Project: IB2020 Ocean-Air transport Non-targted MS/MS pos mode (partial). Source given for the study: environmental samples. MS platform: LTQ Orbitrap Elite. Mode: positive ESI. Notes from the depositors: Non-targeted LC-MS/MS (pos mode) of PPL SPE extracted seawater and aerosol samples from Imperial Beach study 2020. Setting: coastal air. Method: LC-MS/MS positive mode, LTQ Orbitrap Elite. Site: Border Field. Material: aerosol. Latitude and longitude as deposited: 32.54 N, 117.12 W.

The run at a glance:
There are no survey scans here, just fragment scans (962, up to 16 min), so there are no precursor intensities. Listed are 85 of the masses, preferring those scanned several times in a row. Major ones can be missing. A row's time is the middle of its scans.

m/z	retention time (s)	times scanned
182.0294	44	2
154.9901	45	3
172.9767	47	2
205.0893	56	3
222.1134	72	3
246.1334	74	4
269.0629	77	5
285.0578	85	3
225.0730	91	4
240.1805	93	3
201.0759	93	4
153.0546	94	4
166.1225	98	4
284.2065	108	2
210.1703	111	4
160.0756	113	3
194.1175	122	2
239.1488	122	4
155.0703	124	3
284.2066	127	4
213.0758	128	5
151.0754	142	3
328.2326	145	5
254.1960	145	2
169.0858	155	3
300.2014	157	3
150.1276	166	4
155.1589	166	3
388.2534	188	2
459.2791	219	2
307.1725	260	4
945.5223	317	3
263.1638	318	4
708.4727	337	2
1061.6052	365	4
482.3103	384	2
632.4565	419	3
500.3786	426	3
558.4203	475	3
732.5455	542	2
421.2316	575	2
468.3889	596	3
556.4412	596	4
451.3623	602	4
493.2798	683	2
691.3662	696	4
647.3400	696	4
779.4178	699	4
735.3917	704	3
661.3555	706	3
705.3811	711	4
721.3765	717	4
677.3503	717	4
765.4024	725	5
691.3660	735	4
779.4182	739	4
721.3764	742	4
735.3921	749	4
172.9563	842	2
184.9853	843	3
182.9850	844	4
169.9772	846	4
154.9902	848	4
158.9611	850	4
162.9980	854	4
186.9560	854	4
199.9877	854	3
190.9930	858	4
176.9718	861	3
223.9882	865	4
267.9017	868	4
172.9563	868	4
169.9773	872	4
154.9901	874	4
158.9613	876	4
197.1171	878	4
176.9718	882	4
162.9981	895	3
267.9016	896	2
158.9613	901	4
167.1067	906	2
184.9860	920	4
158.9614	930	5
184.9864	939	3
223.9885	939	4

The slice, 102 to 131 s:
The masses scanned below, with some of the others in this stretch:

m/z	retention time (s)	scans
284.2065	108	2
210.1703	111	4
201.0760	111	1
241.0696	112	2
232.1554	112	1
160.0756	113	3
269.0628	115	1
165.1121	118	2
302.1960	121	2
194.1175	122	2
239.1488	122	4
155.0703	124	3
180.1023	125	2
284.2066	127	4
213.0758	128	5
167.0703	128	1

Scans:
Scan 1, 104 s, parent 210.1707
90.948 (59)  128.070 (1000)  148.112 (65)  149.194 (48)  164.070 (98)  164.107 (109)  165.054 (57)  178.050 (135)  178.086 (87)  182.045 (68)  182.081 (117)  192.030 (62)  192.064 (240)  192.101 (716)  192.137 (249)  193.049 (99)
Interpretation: No annotation.

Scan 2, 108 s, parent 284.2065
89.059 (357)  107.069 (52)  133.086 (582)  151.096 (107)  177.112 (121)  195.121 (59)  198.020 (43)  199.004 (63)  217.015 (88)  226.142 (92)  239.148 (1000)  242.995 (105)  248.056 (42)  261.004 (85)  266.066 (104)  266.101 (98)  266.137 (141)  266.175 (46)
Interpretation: Ion C12H30NO6+, likely [M+NH4]+ of C12H26O6; structure open. Likely class: Organooxygen compounds.
Ranked candidates for C12H26O6 [M+NH4]+: 3,6,9,12,15-Pentaoxaheptadecan-1-ol, CCOCCOCCOCCOCCOCCO (0.41); something else (0.59)
Annotated peaks: 239.148 = C10H23O6+ (loss of C2H7N); 195.121 = C8H19O5+ (loss of C4H11NO); 151.096 = C6H15O4+; 133.086 = C6H13O3+; 107.069 = C4H11O3+; 89.059 = C4H9O2+

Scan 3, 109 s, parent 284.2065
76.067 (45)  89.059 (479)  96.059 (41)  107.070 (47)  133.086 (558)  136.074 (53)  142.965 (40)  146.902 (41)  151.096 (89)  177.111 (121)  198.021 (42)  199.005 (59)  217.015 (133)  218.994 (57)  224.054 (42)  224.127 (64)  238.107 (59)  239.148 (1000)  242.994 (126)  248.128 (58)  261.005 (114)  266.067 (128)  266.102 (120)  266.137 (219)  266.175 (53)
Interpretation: Ion C12H30NO6+, likely [M+NH4]+ of C12H26O6; structure open. Likely class: Organooxygen compounds.
Ranked candidates for C12H26O6 [M+NH4]+: 3,6,9,12,15-Pentaoxaheptadecan-1-ol, CCOCCOCCOCCOCCOCCO (0.41); something else (0.59)
Annotated peaks: 239.148 = C10H23O6+ (loss of C2H7N); 151.096 = C6H15O4+; 133.086 = C6H13O3+; 107.070 = C4H11O3+; 89.059 = C4H9O2+

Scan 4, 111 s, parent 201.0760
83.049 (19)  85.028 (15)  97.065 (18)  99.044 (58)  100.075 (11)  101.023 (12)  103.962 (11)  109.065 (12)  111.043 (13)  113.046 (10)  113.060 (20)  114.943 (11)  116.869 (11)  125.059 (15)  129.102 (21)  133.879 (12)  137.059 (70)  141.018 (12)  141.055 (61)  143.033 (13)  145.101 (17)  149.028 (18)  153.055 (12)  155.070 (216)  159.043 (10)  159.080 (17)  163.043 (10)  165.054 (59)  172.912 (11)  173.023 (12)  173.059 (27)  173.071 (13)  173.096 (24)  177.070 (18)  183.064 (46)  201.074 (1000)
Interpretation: Composition C9H13O5+; not identified further.
Annotated peaks: 201.074 = C9H13O5+ precursor; 183.064 = C9H11O4+ (loss of H2O); 165.054 = C9H9O3+ (loss of 2 H2O); 155.070 = C8H11O3+ (loss of CH2O2); 153.055 = C8H9O3+ (loss of CH4O2); 143.033 = C6H7O4+ (loss of C3H6O); 141.055 = C7H9O3+ (loss of C2H4O2); 141.018 = C6H5O4+ (loss of C3H8O); 137.059 = C8H9O2+ (loss of CH2O2 + H2O); 125.059 = C7H9O2+ (loss of C2H4O3); 113.060 = C6H9O2+ (loss of C3H4O3); 111.043 = C6H7O2+ (loss of C3H6O3); 109.065 = C7H9O+ (loss of C2H4O4); 101.023 = C4H5O3+; 99.044 = C5H7O2+; 97.065 = C6H9O+; 85.028 = C4H5O2+; 83.049 = C5H7O+

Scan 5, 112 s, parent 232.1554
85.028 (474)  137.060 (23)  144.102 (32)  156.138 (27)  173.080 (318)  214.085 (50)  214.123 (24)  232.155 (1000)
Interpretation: By mass alone: 173.080 C8H13O4+, 156.138 C9H18NO+, 144.102 C7H14NO2+, 85.028 C4H5O2+.

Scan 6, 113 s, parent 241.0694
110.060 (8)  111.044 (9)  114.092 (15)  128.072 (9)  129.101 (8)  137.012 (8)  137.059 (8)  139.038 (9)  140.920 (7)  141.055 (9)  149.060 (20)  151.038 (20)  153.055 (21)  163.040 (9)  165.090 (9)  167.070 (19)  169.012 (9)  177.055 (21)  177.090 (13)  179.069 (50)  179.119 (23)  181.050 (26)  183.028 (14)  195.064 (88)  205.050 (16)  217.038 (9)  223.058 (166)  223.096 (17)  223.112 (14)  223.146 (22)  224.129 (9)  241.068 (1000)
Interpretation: Losses from the precursor: CH2O2 to 195.064, C2H2O3 to 167.070. By mass alone: 167.070 C9H11O3+, 153.055 C8H9O3+, 111.044 C6H7O2+.

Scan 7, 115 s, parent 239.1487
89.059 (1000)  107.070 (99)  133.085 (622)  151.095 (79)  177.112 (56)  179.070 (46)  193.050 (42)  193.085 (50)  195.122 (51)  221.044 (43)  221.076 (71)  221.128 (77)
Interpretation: Likely pentaethylene glycol, OCCOCCOCCOCCOCCO or a close isomer (C10H22O6, [M+H]+). Likely class: Organooxygen compounds.
Ranked candidates for C10H22O6 [M+H]+: pentaethylene glycol, OCCOCCOCCOCCOCCO (0.49); something else (0.51)
Annotated peaks: 195.122 = C8H19O5+ (loss of C2H4O); 177.112 = C8H17O4+ (loss of C2H6O2); 151.095 = C6H15O4+ (loss of C4H8O2); 133.085 = C6H13O3+; 107.070 = C4H11O3+; 89.059 = C4H9O2+

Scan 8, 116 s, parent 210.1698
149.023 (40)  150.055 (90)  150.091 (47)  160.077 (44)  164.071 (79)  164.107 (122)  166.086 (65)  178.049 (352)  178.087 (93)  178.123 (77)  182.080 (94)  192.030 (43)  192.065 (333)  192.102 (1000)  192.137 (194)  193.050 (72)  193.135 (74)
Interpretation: Tentative composition C9H24NO4+. This ion alone may not settle the call.

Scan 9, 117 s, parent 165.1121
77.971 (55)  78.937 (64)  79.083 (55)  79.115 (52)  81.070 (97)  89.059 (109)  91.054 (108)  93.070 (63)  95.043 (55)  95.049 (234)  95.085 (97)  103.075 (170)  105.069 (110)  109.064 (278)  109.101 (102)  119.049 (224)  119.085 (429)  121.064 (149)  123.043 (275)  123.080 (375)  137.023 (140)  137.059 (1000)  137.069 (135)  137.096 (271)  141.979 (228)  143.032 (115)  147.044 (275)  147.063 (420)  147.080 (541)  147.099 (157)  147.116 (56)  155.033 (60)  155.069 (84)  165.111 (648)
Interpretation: Composition C7H17O4+; not identified further. This scan alone may not settle the call.

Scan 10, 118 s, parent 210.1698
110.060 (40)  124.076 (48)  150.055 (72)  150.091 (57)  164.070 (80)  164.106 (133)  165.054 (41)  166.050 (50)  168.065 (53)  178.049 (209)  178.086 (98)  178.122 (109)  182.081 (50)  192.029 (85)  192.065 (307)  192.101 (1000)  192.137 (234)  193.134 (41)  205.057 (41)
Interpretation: Tentative composition C9H24NO4+. This ion alone may not settle the call.

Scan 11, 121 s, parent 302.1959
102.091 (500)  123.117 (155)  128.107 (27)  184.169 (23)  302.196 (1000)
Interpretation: Ion C15H28NO5+, likely [M+H]+ of C15H27NO5; structure open.
Ranked candidates for C15H27NO5 [M+H]+: CC1(C)CC(OC(=O)CCC(=O)O)CC(C)(C)N1CCO (0.62); CC1(C)CC(O)CC(C)(C)N1CCOC(=O)CCC(=O)O (0.05); CCON1C(C)(C)CC(OC(=O)CCC(=O)O)CC1(C)C (0.04); CC(O)N1C(C)(C)CC(OC(=O)CCC(=O)O)CC1(C)C (0.03); something else (0.26)
Annotated peaks: 302.196 = C15H28NO5+ precursor; 184.169 = C11H22NO+; 128.107 = C7H14NO+; 123.117 = C9H15+; 102.091 = C5H12NO+

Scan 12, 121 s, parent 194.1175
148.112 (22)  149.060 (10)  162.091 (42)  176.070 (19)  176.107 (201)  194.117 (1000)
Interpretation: Composition C11H16NO2+; not identified further.
Annotated peaks: 194.117 = C11H16NO2+ precursor; 176.107 = C11H14NO+ (loss of H2O); 162.091 = C10H12NO+ (loss of CH4O); 149.060 = C9H9O2+ (loss of C2H7N); 148.112 = C10H14N+ (loss of CH2O2)

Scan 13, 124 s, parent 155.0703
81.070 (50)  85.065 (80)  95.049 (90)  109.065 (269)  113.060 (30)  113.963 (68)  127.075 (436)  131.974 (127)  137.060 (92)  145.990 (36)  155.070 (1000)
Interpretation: Composition C8H11O3+; not identified further.
Annotated peaks: 155.070 = C8H11O3+ precursor; 137.060 = C8H9O2+ (loss of H2O); 127.075 = C7H11O2+ (loss of CO); 113.060 = C6H9O2+ (loss of C2H2O); 109.065 = C7H9O+ (loss of CH2O2); 95.049 = C6H7O+ (loss of C2H4O2); 85.065 = C5H9O+ (loss of C3H2O2); 81.070 = C6H9+ (loss of C2H2O3)

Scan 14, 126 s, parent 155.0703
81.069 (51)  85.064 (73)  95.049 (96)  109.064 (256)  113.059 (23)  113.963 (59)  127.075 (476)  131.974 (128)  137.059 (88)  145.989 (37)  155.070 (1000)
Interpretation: Composition C8H11O3+; not identified further.
Annotated peaks: 155.070 = C8H11O3+ precursor; 137.059 = C8H9O2+ (loss of H2O); 127.075 = C7H11O2+ (loss of CO); 113.059 = C6H9O2+ (loss of C2H2O); 109.064 = C7H9O+ (loss of CH2O2); 95.049 = C6H7O+ (loss of C2H4O2); 85.064 = C5H9O+ (loss of C3H2O2); 81.069 = C6H9+ (loss of C2H2O3)

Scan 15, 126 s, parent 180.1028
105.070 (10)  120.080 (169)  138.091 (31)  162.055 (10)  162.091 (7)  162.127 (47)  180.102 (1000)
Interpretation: Losses from the precursor: C2H2O to 138.091. By mass alone: 138.091 C8H12NO+, 120.080 C8H10N+, 105.070 C8H9+.

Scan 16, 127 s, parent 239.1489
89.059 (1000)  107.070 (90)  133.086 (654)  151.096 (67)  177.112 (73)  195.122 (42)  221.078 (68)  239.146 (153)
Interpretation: Likely pentaethylene glycol, OCCOCCOCCOCCOCCO or a close isomer (C10H22O6, [M+H]+). Likely class: Organooxygen compounds.
Ranked candidates for C10H22O6 [M+H]+: pentaethylene glycol, OCCOCCOCCOCCOCCO (0.50); something else (0.50)
Annotated peaks: 195.122 = C8H19O5+ (loss of C2H4O); 177.112 = C8H17O4+ (loss of C2H6O2); 151.096 = C6H15O4+ (loss of C4H8O2); 133.086 = C6H13O3+; 107.070 = C4H11O3+; 89.059 = C4H9O2+

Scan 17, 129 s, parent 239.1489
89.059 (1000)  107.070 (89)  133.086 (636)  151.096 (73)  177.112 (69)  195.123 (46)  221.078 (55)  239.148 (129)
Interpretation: Composition C10H23O6+; not identified further. Likely class: Organooxygen compounds. Possibly formed in the source.
Annotated peaks: 239.148 = C10H23O6+ precursor; 195.123 = C8H19O5+ (loss of C2H4O); 177.112 = C8H17O4+ (loss of C2H6O2); 151.096 = C6H15O4+ (loss of C4H8O2); 133.086 = C6H13O3+; 107.070 = C4H11O3+; 89.059 = C4H9O2+

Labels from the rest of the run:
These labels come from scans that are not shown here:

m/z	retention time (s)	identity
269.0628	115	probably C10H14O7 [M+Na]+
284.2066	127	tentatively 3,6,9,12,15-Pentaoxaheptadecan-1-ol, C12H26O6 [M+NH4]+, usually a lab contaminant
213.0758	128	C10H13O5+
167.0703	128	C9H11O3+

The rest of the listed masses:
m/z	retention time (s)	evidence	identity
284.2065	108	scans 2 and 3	probably C12H26O6 [M+NH4]+
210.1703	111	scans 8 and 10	tentatively C9H24NO4+
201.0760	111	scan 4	C9H13O5+
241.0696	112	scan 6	not assigned
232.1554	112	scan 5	not assigned
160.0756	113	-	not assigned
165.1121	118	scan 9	probably C7H17O4+
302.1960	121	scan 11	probably C15H27NO5 [M+H]+
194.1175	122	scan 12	C11H16NO2+
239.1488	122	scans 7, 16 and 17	likely pentaethylene glycol or an isomer, C10H22O6 [M+H]+, usually a lab contaminant
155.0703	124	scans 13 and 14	C8H11O3+
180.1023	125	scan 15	not assigned